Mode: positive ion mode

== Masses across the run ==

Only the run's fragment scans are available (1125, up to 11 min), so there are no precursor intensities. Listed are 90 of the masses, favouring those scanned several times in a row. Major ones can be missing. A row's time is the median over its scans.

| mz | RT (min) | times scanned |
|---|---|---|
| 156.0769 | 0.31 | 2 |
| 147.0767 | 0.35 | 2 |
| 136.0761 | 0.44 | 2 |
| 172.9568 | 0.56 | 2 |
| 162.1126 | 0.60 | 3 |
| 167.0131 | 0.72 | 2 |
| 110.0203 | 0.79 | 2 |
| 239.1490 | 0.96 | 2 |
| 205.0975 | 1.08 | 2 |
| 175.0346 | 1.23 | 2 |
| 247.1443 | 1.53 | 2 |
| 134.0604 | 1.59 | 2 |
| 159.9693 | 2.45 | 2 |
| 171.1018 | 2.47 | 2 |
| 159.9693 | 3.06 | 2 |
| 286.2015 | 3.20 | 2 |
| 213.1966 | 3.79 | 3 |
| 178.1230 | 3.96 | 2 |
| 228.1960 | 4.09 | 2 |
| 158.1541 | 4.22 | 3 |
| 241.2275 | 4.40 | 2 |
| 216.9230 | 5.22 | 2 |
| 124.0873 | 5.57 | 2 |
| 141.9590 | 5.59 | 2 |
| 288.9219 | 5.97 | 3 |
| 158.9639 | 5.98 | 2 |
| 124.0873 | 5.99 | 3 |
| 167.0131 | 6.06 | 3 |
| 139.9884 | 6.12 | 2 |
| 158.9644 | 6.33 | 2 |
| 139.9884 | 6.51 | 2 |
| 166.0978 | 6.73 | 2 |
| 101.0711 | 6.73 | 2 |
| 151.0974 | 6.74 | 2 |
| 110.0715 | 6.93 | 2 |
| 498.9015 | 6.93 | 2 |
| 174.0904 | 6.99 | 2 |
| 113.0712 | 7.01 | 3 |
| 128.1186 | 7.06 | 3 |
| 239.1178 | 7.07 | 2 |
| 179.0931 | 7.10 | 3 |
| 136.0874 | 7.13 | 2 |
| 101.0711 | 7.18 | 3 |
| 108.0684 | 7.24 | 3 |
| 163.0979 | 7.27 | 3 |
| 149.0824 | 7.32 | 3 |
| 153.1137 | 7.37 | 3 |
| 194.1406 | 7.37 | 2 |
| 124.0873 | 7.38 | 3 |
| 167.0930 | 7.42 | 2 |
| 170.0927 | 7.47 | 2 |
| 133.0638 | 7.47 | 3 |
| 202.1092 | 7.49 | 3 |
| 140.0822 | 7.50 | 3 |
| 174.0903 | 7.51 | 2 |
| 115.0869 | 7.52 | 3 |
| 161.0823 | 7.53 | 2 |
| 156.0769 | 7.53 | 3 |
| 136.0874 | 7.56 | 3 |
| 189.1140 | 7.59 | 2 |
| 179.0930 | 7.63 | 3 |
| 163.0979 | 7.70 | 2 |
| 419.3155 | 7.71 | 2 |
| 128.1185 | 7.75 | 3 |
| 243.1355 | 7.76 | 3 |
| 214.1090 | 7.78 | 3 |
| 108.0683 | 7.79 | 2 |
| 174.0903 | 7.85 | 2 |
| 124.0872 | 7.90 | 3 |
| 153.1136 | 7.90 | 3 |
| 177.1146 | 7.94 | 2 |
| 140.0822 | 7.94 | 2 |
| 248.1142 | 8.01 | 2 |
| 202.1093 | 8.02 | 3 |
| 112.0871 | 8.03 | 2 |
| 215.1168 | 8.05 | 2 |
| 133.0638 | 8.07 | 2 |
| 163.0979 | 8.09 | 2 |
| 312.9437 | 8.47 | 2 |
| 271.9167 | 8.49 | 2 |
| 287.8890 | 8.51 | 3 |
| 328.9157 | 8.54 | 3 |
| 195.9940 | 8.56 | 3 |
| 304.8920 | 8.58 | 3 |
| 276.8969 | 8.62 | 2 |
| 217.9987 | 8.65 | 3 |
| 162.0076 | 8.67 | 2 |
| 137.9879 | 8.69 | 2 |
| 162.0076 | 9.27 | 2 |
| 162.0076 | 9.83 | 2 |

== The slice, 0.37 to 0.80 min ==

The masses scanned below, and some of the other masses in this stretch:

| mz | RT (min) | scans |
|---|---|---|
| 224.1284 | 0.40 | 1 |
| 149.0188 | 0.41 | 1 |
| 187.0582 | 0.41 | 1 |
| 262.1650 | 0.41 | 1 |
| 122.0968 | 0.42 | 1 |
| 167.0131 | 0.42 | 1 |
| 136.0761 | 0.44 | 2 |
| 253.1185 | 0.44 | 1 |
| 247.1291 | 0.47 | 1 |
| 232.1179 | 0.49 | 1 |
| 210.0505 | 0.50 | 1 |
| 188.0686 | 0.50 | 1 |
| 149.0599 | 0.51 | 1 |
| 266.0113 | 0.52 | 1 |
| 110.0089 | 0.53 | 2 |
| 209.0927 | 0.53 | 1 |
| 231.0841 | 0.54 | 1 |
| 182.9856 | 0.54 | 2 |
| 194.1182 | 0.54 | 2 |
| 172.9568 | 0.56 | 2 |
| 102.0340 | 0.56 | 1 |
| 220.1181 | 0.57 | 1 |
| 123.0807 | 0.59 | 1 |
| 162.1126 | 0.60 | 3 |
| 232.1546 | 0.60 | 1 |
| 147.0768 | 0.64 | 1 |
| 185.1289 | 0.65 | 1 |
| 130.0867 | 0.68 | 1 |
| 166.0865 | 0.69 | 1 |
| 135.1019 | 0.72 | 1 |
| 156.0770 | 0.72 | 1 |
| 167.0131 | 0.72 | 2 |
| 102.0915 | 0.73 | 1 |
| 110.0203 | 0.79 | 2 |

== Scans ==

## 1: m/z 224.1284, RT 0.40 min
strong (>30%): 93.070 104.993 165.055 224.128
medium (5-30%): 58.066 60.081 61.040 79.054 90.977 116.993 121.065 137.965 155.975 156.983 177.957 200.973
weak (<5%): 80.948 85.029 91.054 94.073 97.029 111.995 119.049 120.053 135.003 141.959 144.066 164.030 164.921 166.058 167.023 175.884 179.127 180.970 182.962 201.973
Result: Ion formula probably C12H18NO3+. (p = 0.57).
Fragment ions: 58.066 C3H8N+; 60.081 C3H10N+; 79.054 C6H7+; 85.029 C4H5O2+; 91.054 C7H7+; 93.070 C7H9+; 97.029 C5H5O2+; 119.049 C8H7O+; 121.065 C8H9O+; 165.055 C9H9O3+ (loss of C3H9N); 224.128 precursor

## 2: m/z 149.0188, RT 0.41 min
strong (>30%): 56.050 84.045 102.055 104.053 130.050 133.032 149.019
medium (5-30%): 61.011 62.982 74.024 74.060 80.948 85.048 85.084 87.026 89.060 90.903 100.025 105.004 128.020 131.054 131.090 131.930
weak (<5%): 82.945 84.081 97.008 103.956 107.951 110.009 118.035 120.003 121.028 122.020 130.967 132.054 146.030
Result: Small ions: 74.024 C2H4NO2+. No confident formula. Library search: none.

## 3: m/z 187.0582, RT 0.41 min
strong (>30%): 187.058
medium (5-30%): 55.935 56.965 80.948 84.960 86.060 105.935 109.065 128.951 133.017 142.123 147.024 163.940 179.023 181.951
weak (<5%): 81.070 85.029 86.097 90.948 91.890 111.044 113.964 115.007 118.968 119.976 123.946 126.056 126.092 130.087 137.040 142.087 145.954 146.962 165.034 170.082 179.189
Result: Small ions: 111.044 C6H7O2+, 81.070 C6H9+. No confident formula. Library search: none.

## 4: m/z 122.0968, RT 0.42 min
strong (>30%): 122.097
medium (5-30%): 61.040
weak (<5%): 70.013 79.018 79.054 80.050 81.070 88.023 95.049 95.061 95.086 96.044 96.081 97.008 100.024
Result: Ion formula probably C8H12N+. This scan alone may not settle the call.

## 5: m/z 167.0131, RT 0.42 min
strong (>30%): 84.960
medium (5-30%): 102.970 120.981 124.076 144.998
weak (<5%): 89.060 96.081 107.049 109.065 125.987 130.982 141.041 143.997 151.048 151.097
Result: Reads as inorganic or metal-containing ion. (p = 0.80)

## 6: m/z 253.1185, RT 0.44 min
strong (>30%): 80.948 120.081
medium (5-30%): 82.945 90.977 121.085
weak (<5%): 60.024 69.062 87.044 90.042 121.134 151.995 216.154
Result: [M+H]+ of C12H16N2O4; probably H-Phe-Ser-OH, NC(Cc1ccccc1)C(=O)NC(CO)C(=O)O or a near isomer. (p = 0.73).
Fragment ions: 120.081 C8H10N+

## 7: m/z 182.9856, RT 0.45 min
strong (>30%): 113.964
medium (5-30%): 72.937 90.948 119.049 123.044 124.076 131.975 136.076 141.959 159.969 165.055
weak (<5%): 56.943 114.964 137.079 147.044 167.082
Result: Probably not a sample metabolite as such: iron adduct ion, FeC5H7N2O2+. (p = 0.77)

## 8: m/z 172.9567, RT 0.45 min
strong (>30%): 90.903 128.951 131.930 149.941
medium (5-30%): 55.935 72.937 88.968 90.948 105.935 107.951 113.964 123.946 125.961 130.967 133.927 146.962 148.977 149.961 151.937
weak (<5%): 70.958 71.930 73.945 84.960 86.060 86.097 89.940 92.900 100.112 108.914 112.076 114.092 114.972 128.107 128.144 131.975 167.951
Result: Reads as inorganic or metal-containing ion. (p = 0.80)

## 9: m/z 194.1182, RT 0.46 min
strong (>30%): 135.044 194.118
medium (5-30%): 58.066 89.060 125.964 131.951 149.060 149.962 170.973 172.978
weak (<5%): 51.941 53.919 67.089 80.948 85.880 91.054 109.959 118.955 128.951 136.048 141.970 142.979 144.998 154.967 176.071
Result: Likely formula C11H15NO2 ([M+H]+, ion C11H16NO2+). (p = 0.74).
Fragment ions: 58.066 C3H8N+; 91.054 C7H7+; 135.044 C8H7O2+ (loss of C3H9N); 149.060 C9H9O2+ (loss of C2H7N); 194.118 precursor
Structure candidates for C11H15NO2 [M+H]+, most likely first: 1,3-Benzodioxolylbutanamine, CCC(N)Cc1ccc2c(c1)OCO2: 0.10; other: 0.90

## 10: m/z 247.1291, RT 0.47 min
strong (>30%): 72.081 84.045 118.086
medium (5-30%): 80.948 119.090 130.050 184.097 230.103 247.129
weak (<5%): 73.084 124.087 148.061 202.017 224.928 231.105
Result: Likely gamma-glutamylvaline, CC(C)C(NC(=O)CCC(N)C(=O)O)C(=O)O (C10H18N2O5, [M+H]+). (p = 0.70). Likely class: Carboxylic acids and derivatives.
Fragment ions: 72.081 C4H10N+ valine immonium; 84.045 C4H6NO+; 118.086 C5H12NO2+; 130.050 C5H8NO3+; 184.097 C9H14NO3+ (loss of CH5NO2); 230.103 C10H16NO5+ (loss of NH3); 247.129 precursor
Structure candidates for C10H18N2O5 [M+H]+, most likely first: gamma-glutamylvaline, CC(C)C(NC(=O)CCC(N)C(=O)O)C(=O)O: 0.70; 2-amino-5-[[(1S)-1-carboxybutyl]amino]-5-oxopentanoic acid, CCCC(NC(=O)CCC(N)C(=O)O)C(=O)O: 0.04; other: 0.26

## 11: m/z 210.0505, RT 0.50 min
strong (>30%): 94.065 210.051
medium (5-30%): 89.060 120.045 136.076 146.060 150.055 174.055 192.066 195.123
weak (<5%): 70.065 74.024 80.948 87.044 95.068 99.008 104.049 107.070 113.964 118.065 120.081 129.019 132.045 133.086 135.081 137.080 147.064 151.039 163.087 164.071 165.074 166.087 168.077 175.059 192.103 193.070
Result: Small ions: 129.019 C5H5O4+, 99.008 C4H3O3+, 89.060 C4H9O2+, 74.024 C2H4NO2+. Commonly read as 89.060 (polyethylene glycol unit), though other structures fit. No confident formula. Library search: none.

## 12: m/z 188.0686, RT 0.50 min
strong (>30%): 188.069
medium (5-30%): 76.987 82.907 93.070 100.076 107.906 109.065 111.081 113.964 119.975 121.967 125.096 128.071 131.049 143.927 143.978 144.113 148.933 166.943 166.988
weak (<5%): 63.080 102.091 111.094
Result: Ion formula probably C9H11NNaO2+. This ion alone may not settle the call.

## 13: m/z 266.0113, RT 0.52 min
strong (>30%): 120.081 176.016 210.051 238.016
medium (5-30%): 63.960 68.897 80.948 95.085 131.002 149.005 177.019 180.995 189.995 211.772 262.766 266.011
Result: Precursor loses CO to 238.016. No confident formula. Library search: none.

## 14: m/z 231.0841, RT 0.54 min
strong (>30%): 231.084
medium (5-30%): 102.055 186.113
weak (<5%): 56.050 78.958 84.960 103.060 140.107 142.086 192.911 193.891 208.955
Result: Ion formula probably C8H16NaO6+. This scan alone may not settle the call.

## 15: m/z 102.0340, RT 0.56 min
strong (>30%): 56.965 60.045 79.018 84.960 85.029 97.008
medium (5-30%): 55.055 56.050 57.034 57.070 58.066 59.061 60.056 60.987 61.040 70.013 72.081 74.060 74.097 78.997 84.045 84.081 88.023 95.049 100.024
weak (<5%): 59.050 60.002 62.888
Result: No confident formula. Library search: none.

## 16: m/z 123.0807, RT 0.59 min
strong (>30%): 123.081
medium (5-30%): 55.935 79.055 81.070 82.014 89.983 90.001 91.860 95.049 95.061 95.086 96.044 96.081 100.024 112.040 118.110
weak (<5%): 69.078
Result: Likely formula C8H10O ([M+H]+, ion C8H11O+).

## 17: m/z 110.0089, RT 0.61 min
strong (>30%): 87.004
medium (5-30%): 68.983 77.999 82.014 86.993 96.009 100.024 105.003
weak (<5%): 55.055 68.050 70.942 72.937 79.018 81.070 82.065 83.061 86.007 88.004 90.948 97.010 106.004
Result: Probably not a sample metabolite as such: magnesium adduct ion, MgC3H4NO2+. (p = 0.94)

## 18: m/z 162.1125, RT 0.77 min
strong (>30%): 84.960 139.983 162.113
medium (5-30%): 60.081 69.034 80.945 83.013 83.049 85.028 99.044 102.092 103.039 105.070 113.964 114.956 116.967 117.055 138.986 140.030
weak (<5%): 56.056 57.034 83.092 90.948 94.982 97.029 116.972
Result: Ion formula C7H16NO3+; adduct and structure open.

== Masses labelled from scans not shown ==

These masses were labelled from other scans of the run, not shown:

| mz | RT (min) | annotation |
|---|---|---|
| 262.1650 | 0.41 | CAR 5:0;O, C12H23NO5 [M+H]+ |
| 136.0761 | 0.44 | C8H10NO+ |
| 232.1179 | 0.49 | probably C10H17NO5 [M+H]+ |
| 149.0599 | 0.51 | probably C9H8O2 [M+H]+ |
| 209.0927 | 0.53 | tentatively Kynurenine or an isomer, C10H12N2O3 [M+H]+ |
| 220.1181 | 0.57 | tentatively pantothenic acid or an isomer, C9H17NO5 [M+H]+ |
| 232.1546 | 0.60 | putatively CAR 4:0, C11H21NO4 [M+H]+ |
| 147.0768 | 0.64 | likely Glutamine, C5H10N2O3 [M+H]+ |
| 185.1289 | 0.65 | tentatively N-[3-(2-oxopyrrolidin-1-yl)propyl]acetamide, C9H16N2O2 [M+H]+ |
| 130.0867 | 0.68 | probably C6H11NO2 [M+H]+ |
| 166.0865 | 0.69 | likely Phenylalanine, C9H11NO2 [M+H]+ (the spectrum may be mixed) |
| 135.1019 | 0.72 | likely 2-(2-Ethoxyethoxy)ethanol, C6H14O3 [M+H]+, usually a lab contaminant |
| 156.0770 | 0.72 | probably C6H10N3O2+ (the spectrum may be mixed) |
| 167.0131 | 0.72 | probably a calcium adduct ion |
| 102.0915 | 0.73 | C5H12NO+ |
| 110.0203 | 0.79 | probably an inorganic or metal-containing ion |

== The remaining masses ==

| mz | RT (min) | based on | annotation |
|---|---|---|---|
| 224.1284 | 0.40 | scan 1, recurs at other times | tentatively C12H18NO3+ (perhaps background, or a peak's tail) |
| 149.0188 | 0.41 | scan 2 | unassigned |
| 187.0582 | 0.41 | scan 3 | unassigned |
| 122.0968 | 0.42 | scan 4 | tentatively C8H12N+ |
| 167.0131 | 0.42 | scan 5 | probably an inorganic or metal-containing ion |
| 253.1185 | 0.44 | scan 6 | likely H-Phe-Ser-OH or an isomer, C12H16N2O4 [M+H]+ |
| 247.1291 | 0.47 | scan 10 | likely gamma-glutamylvaline, C10H18N2O5 [M+H]+ |
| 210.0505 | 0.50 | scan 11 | unassigned |
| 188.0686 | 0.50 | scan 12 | tentatively C9H11NNaO2+ |
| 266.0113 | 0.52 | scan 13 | unassigned |
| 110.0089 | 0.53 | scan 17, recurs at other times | probably a magnesium adduct ion (perhaps background, or a peak's tail) |
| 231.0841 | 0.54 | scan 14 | tentatively C8H16NaO6+ |
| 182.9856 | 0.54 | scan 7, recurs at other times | probably an iron adduct ion (perhaps background, or a peak's tail) |
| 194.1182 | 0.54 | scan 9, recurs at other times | probably C11H15NO2 [M+H]+ (perhaps background, or a peak's tail) |
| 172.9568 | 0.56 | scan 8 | probably an inorganic or metal-containing ion |
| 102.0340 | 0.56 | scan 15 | unassigned |
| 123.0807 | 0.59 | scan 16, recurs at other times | probably C8H10O [M+H]+ (perhaps background, or a peak's tail) |
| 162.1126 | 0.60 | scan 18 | probably C7H16NO3+ |